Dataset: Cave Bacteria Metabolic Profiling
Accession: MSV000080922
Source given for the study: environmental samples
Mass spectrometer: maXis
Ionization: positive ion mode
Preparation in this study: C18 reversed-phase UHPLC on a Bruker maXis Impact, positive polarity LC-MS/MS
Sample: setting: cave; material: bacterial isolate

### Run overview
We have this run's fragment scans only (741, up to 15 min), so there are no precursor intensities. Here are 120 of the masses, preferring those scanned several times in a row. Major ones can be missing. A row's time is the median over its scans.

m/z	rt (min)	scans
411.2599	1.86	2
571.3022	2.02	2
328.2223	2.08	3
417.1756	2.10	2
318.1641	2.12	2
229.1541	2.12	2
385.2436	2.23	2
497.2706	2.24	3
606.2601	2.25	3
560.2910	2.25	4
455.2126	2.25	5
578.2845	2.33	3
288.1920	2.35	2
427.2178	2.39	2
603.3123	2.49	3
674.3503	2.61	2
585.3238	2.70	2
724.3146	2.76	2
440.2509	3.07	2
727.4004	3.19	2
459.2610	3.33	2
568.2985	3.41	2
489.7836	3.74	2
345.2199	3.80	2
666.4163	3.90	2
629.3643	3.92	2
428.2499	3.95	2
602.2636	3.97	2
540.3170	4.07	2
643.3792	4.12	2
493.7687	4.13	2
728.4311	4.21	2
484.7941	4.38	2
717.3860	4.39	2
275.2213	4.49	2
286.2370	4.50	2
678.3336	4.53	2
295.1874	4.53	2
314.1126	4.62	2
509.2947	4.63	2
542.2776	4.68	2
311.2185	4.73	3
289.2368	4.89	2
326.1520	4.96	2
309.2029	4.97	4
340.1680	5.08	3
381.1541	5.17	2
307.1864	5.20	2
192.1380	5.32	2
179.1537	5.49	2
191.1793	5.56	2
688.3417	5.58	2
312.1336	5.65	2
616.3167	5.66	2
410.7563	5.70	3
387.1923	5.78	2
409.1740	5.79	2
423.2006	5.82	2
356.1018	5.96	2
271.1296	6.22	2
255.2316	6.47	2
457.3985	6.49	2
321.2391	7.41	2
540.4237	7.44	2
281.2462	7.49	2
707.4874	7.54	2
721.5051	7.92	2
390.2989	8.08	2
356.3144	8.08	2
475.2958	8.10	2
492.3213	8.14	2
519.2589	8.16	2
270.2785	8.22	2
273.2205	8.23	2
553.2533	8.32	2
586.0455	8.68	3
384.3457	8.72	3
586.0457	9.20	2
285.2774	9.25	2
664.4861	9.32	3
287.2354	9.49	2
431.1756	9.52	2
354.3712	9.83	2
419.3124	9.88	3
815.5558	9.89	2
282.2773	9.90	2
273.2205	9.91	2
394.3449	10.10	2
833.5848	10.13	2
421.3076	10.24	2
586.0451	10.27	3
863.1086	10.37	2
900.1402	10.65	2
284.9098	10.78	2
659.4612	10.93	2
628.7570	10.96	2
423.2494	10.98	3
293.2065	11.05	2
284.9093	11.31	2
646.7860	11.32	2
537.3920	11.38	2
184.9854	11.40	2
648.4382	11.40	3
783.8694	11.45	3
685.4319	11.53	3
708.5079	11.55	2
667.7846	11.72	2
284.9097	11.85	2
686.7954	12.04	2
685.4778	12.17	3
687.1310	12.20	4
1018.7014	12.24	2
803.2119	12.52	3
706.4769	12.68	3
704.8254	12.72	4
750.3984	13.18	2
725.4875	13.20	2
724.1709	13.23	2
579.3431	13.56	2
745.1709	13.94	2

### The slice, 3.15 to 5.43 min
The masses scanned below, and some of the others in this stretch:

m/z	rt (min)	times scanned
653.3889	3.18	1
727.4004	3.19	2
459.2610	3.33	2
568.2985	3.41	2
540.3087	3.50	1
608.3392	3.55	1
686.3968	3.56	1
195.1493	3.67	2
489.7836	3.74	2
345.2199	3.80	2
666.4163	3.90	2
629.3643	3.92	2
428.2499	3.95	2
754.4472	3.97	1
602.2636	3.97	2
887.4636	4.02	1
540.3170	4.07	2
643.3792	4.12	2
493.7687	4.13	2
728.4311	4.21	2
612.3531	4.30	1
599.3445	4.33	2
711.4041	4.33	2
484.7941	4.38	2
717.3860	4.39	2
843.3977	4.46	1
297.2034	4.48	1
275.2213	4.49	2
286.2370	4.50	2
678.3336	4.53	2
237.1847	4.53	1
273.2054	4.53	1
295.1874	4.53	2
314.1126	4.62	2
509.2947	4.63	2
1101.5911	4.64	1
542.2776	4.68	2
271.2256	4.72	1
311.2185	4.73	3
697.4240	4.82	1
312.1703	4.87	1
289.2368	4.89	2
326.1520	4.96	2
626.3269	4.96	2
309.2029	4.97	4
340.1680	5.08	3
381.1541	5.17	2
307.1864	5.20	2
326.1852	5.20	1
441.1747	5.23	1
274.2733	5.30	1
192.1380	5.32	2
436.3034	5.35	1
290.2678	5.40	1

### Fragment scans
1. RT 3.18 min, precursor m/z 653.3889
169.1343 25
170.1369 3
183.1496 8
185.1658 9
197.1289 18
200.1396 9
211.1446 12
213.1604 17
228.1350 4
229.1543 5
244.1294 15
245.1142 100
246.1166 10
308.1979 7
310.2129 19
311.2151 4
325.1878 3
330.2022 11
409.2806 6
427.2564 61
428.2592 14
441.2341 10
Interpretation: Tentatively CC(C)CC(NC(=O)C(N)C(C)C)C(=O)N1CCCC1C(=O)NC(C(=O)N1CCCC1C(=O)NC(CCC(=O)O)C(=O)O)C(C)C or a related isomer (C31H52N6O9, [M+H]+). Confidence 0.50.
Peak assignments: 310.2129 = C16H28N3O3+ | 244.1294 = C10H18N3O4+ | 229.1543 = C11H21N2O3+ | 213.1604 = C11H21N2O2+ | 211.1446 = C11H19N2O2+ | 200.1396 = C9H18N3O2+ | 197.1289 = C10H17N2O2+ | 185.1658 = C10H21N2O+ | 183.1496 = C10H19N2O+ | 169.1343 = C9H17N2O+
Ranked candidates for C31H52N6O9 [M+H]+: CC(C)CC(NC(=O)C(N)C(C)C)C(=O)N1CCCC1C(=O)NC(C(=O)N1CCCC1C(=O)NC(CCC(=O)O)C(=O)O)C(C)C 33% | something else 67%

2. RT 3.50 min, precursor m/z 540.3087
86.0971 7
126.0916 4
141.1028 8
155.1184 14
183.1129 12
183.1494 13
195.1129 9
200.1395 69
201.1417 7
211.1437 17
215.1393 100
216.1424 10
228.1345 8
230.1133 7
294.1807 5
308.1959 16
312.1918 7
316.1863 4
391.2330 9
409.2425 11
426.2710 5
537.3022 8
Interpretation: Tentative formulas, best first: C27H46N3O6S+, score 0.13. By mass alone: 86.0971 C5H12N+.

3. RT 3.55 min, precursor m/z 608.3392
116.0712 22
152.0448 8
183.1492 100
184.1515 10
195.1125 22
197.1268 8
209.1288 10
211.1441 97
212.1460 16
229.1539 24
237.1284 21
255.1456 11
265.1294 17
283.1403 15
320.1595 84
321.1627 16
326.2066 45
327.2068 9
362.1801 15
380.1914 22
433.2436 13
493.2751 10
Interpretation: Likely formula C28H45N7O8 ([M+H]+, ion C28H46N7O8+). Confidence 0.85.
Peak assignments: 229.1539 = C11H21N2O3+ | 211.1441 = C11H19N2O2+ | 209.1288 = C11H17N2O2+ | 195.1125 = C10H15N2O2+ | 183.1492 = C10H19N2O+ | 152.0448 = C6H6N3O2+ | 116.0712 = C5H10NO2+

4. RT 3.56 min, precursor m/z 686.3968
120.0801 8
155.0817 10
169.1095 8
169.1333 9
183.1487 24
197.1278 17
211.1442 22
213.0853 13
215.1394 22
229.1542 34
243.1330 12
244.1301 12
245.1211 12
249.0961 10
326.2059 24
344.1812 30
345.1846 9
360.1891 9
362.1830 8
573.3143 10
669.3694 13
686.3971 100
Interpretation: Tentatively CCC(C)C(NC(=O)C1CCCN1C(=O)C(Cc1ccccc1)NC(=O)C1CCCN1C(=O)CNC(=O)C(N)CCCNC(=N)N)C(=O)O or a related isomer (C33H51N9O7, [M+H]+). This scan alone may not settle the call. Confidence 0.65.
Peak assignments: 686.3971 = precursor | 669.3694 = C33H49N8O7+ (loss of NH3) | 215.1394 = C10H19N2O3+ | 211.1442 = C11H19N2O2+ | 183.1487 = C10H19N2O+ | 169.1333 = C9H17N2O+ | 169.1095 = C7H13N4O+ | 155.0817 = C7H11N2O2+ | 120.0801 = C8H10N+

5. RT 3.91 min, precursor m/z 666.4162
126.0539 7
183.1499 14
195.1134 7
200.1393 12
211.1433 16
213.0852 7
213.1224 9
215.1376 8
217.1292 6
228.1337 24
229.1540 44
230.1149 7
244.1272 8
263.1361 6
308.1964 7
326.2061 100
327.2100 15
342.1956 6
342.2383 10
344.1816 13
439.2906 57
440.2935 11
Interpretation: Likely formula C32H55N7O8 ([M+H]+, ion C32H56N7O8+). Confidence 0.94.
Peak assignments: 229.1540 = C11H21N2O3+ | 228.1337 = C10H18N3O3+ | 217.1292 = C8H17N4O3+ | 213.1224 = C10H17N2O3+ | 211.1433 = C11H19N2O2+ | 200.1393 = C9H18N3O2+ | 195.1134 = C10H15N2O2+ | 183.1499 = C10H19N2O+

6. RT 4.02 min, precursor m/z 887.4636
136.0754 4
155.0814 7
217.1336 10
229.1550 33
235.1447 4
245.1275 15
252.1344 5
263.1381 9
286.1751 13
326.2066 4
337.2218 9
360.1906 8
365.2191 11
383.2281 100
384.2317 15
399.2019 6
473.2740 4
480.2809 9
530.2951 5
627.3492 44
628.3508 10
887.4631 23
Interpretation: Likely formula C46H62N8O10 ([M+H]+, ion C46H63N8O10+). Confidence 0.90.
Peak assignments: 887.4631 = precursor | 252.1344 = C12H18N3O3+ | 229.1550 = C11H21N2O3+ | 217.1336 = C13H17N2O+ | 155.0814 = C7H11N2O2+
Ranked candidates for C46H62N8O10 [M+H]+: CCC(C)C(NC(=O)C1CCCN1C(=O)CNC(=O)C1CCCN1C(=O)C(Cc1ccccc1)NC(=O)C1CCCN1C(=O)C(N)Cc1ccc(O)cc1)C(=O)N1CCCC1C(=O)O 38% | CC(C)CC(NC(=O)C1CCCN1C(=O)CNC(=O)C1CCCN1C(=O)C(Cc1ccccc1)NC(=O)C1CCCN1C(=O)C(N)Cc1ccc(O)cc1)C(=O)N1CCCC1C(=O)O (in silico) 3% | something else 59%

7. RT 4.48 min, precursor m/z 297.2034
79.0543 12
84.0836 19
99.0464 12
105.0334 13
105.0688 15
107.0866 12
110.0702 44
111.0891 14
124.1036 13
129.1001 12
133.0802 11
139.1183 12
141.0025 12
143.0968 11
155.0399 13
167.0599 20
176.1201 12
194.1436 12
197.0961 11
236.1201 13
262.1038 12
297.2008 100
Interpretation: By mass alone: 107.0866 C8H11+.

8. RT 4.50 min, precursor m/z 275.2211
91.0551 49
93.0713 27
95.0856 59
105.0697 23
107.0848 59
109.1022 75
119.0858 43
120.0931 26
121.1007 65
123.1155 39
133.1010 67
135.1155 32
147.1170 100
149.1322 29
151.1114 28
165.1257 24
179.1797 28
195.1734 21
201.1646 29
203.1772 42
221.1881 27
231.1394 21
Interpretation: Losses from the precursor: 3 H2O to 221.1881.

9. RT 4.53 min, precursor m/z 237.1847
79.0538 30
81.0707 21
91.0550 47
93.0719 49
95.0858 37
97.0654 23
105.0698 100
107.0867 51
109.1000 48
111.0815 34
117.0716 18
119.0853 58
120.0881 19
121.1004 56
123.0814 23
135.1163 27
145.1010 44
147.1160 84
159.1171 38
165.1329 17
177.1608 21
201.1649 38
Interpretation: Ion formula C15H25O2+; adduct and structure open. Confidence 1.00.
Peak assignments: 201.1649 = C15H21+ (loss of 2 H2O) | 159.1171 = C12H15+ | 147.1160 = C11H15+ (loss of C4H10O2) | 135.1163 = C10H15+ | 123.0814 = C8H11O+ | 121.1004 = C9H13+ | 119.0853 = C9H11+ | 117.0716 = C9H9+ | 111.0815 = C7H11O+ | 109.1000 = C8H13+ | 107.0867 = C8H11+ | 105.0698 = C8H9+ | 97.0654 = C6H9O+ | 95.0858 = C7H11+ | 93.0719 = C7H9+ | 91.0550 = C7H7+ | 81.0707 = C6H9+ | 79.0538 = C6H7+

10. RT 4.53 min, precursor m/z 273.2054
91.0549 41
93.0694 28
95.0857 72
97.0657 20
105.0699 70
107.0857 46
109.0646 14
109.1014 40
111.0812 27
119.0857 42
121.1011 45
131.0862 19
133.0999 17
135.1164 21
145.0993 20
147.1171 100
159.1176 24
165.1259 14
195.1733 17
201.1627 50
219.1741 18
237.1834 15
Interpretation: Likely formula C15H28O4 ([M+H]+, ion C15H29O4+). Confidence 0.77.
Peak assignments: 237.1834 = C15H25O2+ (loss of 2 H2O) | 219.1741 = C15H23O+ (loss of 3 H2O) | 201.1627 = C15H21+ | 195.1733 = C13H23O+ (loss of C2H6O3) | 159.1176 = C12H15+ | 147.1171 = C11H15+ | 135.1164 = C10H15+ | 133.0999 = C10H13+ | 131.0862 = C10H11+ | 121.1011 = C9H13+ | 119.0857 = C9H11+ | 111.0812 = C7H11O+ | 109.1014 = C8H13+ | 109.0646 = C7H9O+ | 107.0857 = C8H11+ | 105.0699 = C8H9+ | 97.0657 = C6H9O+ | 95.0857 = C7H11+ | 93.0694 = C7H9+ | 91.0549 = C7H7+

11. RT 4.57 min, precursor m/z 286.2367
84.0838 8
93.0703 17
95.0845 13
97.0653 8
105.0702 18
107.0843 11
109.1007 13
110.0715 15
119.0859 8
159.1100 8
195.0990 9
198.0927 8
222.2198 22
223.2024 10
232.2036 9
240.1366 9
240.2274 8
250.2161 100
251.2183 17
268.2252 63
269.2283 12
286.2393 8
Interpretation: Ion formula C16H32NO3+; adduct and structure open. Confidence 0.93.
Peak assignments: 286.2393 = precursor | 268.2252 = C16H30NO2+ (loss of H2O) | 250.2161 = C16H28NO+ (loss of 2 H2O) | 222.2198 = C15H28N+ (loss of CH2O2 + H2O) | 119.0859 = C9H11+ | 109.1007 = C8H13+ | 107.0843 = C8H11+ | 105.0702 = C8H9+ | 97.0653 = C6H9O+ | 95.0845 = C7H11+ | 93.0703 = C7H9+

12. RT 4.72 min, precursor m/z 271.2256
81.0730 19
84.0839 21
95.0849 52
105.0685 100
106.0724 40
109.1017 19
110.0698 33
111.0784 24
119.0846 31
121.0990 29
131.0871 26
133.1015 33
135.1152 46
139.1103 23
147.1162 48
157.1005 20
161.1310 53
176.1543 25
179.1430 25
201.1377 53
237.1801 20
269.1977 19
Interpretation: Not annotated.

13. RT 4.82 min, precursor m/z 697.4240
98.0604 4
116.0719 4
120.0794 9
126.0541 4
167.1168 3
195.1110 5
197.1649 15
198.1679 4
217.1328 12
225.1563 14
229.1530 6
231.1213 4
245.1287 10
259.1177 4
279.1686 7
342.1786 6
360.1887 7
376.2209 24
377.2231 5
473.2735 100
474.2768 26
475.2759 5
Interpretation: Likely formula C37H56N6O7 ([M+H]+, ion C37H57N6O7+). Confidence 0.94.
Peak assignments: 245.1287 = C14H17N2O2+ | 229.1530 = C11H21N2O3+ | 225.1563 = C7H21N4O4+ | 217.1328 = C13H17N2O+ | 197.1649 = C11H21N2O+ | 120.0794 = C8H10N+ | 98.0604 = C5H8NO+

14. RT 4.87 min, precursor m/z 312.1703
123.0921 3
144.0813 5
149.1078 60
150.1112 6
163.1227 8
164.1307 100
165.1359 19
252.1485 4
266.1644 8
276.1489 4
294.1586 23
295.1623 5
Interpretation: Ion formula C18H22N3O2+; adduct and structure open. Confidence 0.96.
Peak assignments: 294.1586 = C18H20N3O+ (loss of H2O) | 266.1644 = C17H20N3+ (loss of CH2O2) | 163.1227 = C10H15N2+ | 149.1078 = C9H13N2+ | 144.0813 = C10H10N+

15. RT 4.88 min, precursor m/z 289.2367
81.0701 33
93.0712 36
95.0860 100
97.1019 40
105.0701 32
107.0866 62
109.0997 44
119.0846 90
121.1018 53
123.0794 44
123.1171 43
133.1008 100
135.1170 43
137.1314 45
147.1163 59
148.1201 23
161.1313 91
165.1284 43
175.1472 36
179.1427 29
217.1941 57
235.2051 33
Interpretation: Likely formula C16H32O4 ([M+H]+, ion C16H33O4+). This scan alone may not settle the call. Confidence 0.75.
Peak assignments: 235.2051 = C16H27O+ (loss of 3 H2O) | 217.1941 = C16H25+ | 175.1472 = C13H19+ | 147.1163 = C11H15+ | 137.1314 = C10H17+ | 135.1170 = C10H15+ | 133.1008 = C10H13+ | 123.1171 = C9H15+ | 123.0794 = C8H11O+ | 121.1018 = C9H13+ | 119.0846 = C9H11+ | 109.0997 = C8H13+ | 107.0866 = C8H11+ | 105.0701 = C8H9+ | 97.1019 = C7H13+ | 95.0860 = C7H11+ | 93.0712 = C7H9+ | 81.0701 = C6H9+
Ranked candidates for C16H32O4 [M+H]+: 9,16-dihydroxy-palmitic acid, O=C(O)CCCCCCCC(O)CCCCCCCO 4% | 10,16-dihydroxyhexadecanoic acid, O=C(O)CCCCCCCCC(O)CCCCCCO 4% | 8,16-dihydroxyhexadecanoic acid, O=C(O)CCCCCCC(O)CCCCCCCCO 3% | something else 89%

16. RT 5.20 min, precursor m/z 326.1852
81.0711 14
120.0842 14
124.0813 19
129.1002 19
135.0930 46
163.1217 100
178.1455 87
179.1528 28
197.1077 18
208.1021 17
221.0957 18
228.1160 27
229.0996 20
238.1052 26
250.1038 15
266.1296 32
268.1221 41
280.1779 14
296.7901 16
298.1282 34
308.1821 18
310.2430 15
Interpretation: Tentative formulas, best first: C19H24N3O2+, score 0.82. If right, neutral C19H23N3O2, [M+H]+. Assuming C19H24N3O2+: assigned product ions: 280.1779 C18H22N3+, 266.1296 C16H16N3O+, 228.1160 C13H14N3O+, 221.0957 C16H13O+, 197.1077 C13H13N2+, 179.1528 C11H19N2+, 163.1217 C10H15N2+, 135.0930 C8H11N2+, 81.0711 C6H9+. Losses from the precursor: CH2O2 to 280.1779.

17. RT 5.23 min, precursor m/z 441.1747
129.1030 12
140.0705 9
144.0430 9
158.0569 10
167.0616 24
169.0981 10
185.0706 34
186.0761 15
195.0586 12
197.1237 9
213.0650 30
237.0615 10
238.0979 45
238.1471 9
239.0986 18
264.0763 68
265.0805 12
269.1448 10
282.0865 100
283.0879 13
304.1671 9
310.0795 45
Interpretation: Likely formula C22H24N4O6 ([M+H]+, ion C22H25N4O6+). This scan alone may not settle the call. Confidence 0.77.
Peak assignments: 310.0795 = C16H12N3O4+ | 282.0865 = C15H12N3O3+ | 264.0763 = C15H10N3O2+ | 238.0979 = C14H12N3O+ | 237.0615 = C9H9N4O4+ | 213.0650 = C12H9N2O2+ | 185.0706 = C11H9N2O+ | 169.0981 = C8H13N2O2+ | 167.0616 = C11H7N2+ | 158.0569 = C5H8N3O3+ | 140.0705 = C7H10NO2+ | 129.1030 = C6H13N2O+

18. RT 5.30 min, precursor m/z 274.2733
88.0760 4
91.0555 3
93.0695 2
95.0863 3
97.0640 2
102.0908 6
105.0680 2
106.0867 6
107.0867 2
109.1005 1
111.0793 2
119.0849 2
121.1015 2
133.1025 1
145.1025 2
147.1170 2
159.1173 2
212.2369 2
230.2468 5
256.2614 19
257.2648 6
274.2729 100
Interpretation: Ion formula probably C16H36NO2+. Confidence 0.87.
Peak assignments: 274.2729 = precursor | 256.2614 = C16H34NO+ (loss of H2O) | 230.2468 = C14H32NO+ (loss of C2H4O) | 212.2369 = C14H30N+ (loss of C2H6O2) | 121.1015 = C9H13+ | 111.0793 = C7H11O+ | 109.1005 = C8H13+ | 107.0867 = C8H11+ | 106.0867 = C4H12NO2+ | 102.0908 = C5H12NO+ | 97.0640 = C6H9O+ | 95.0863 = C7H11+ | 93.0695 = C7H9+ | 88.0760 = C4H10NO+
Ranked candidates: Lauryldiethanolamine, CCCCCCCCCCCCN(CCO)CCO as [M+H]+ 25% | Palmitic acid, CCCCCCCCCCCCCCCC(=O)O as [M+NH4]+ 9% | something else 66%

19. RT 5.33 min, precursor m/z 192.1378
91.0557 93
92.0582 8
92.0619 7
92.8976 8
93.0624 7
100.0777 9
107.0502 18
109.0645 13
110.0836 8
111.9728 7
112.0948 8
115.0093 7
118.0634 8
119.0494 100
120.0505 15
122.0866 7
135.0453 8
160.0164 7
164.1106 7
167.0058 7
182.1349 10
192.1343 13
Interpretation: Ion formula C12H18NO+; adduct and structure open. This scan alone may not settle the call. Confidence 0.97.
Peak assignments: 119.0494 = C8H7O+ (loss of C4H11N) | 118.0634 = C8H8N+ (loss of C4H10O) | 109.0645 = C7H9O+ (loss of C5H9N) | 107.0502 = C7H7O+ (loss of C5H11N) | 100.0777 = C5H10NO+ (loss of C7H8) | 91.0557 = C7H7+

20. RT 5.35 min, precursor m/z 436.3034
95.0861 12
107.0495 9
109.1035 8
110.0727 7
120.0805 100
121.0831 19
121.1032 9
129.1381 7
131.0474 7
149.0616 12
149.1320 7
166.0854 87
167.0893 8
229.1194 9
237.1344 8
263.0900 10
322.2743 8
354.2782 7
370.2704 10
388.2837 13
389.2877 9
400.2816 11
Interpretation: Losses from the precursor: 2 H2O to 400.2816. By mass alone: 129.1381 C7H17N2+, 95.0861 C7H11+.

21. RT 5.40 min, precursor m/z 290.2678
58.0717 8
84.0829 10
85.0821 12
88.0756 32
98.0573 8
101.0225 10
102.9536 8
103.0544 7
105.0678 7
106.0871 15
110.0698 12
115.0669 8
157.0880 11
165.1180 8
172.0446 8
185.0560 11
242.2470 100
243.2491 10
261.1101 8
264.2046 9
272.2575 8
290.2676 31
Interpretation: Ion formula probably C16H36NO3+. Confidence 0.69.
Peak assignments: 290.2676 = precursor | 272.2575 = C16H34NO2+ (loss of H2O) | 242.2470 = C15H32NO+ (loss of CH4O2) | 106.0871 = C4H12NO2+ | 88.0756 = C4H10NO+

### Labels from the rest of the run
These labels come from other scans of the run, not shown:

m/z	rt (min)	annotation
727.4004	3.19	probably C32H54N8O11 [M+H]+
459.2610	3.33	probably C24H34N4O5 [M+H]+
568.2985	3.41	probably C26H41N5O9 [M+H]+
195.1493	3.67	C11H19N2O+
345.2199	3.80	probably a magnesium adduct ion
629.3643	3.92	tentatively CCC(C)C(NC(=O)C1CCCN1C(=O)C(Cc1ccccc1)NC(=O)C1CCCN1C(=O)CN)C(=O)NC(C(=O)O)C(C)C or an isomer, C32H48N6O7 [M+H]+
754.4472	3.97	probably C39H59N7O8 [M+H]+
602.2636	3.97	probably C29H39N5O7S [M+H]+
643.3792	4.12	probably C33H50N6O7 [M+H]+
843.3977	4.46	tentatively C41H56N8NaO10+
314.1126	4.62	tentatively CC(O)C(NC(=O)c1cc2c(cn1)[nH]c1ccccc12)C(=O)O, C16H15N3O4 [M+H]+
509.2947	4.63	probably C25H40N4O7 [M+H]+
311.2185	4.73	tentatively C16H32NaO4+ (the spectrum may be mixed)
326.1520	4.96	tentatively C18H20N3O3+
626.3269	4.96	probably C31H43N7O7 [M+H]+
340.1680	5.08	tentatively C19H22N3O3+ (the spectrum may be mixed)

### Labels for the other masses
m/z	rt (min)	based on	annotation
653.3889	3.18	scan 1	tentatively CC(C)CC(NC(=O)C(N)C(C)C)C(=O)N1CCCC1C(=O)NC(C(=O)N1CCCC1C(=O)NC(CCC(=O)O)C(=O)O)C(C)C or an isomer, C31H52N6O9 [M+H]+
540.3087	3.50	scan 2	unknown
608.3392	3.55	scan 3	probably C28H45N7O8 [M+H]+
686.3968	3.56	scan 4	tentatively CCC(C)C(NC(=O)C1CCCN1C(=O)C(Cc1ccccc1)NC(=O)C1CCCN1C(=O)CNC(=O)C(N)CCCNC(=N)N)C(=O)O or an isomer, C33H51N9O7 [M+H]+
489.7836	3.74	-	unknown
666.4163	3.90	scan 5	probably C32H55N7O8 [M+H]+
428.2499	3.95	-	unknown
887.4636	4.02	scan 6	probably C46H62N8O10 [M+H]+
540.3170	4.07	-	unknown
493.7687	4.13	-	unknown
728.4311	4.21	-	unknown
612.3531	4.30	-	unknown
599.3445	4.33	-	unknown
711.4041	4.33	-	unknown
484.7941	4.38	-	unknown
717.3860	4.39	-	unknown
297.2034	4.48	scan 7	unknown
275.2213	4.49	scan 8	unknown
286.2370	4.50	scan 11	C16H32NO3+
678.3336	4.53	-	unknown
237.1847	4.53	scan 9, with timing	probably [M+H-2H2O]+ of the molecule that gives 273.2054 (C15H28O4)
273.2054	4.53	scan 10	probably C15H28O4 [M+H]+
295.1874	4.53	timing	probably [M+Na]+ of the molecule that gives 273.2054 (C15H28O4)
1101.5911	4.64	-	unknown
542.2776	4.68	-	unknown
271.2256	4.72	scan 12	unknown
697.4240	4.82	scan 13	probably C37H56N6O7 [M+H]+
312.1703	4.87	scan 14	C18H22N3O2+
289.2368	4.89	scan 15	probably C16H32O4 [M+H]+
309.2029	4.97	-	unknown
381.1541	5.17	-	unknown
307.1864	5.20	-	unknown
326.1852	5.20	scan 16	unknown
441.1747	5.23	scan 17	probably C22H24N4O6 [M+H]+
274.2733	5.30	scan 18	tentatively C16H36NO2+
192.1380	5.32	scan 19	probably C12H18NO+
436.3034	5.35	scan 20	unknown
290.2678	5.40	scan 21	tentatively C16H36NO3+

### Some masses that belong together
- At 4.53 min, 3 masses probably come from one molecule, C15H28O4: 273.2054 [M+H]+, 295.1874 [M+Na]+ and 237.1847 [M+H-2H2O]+.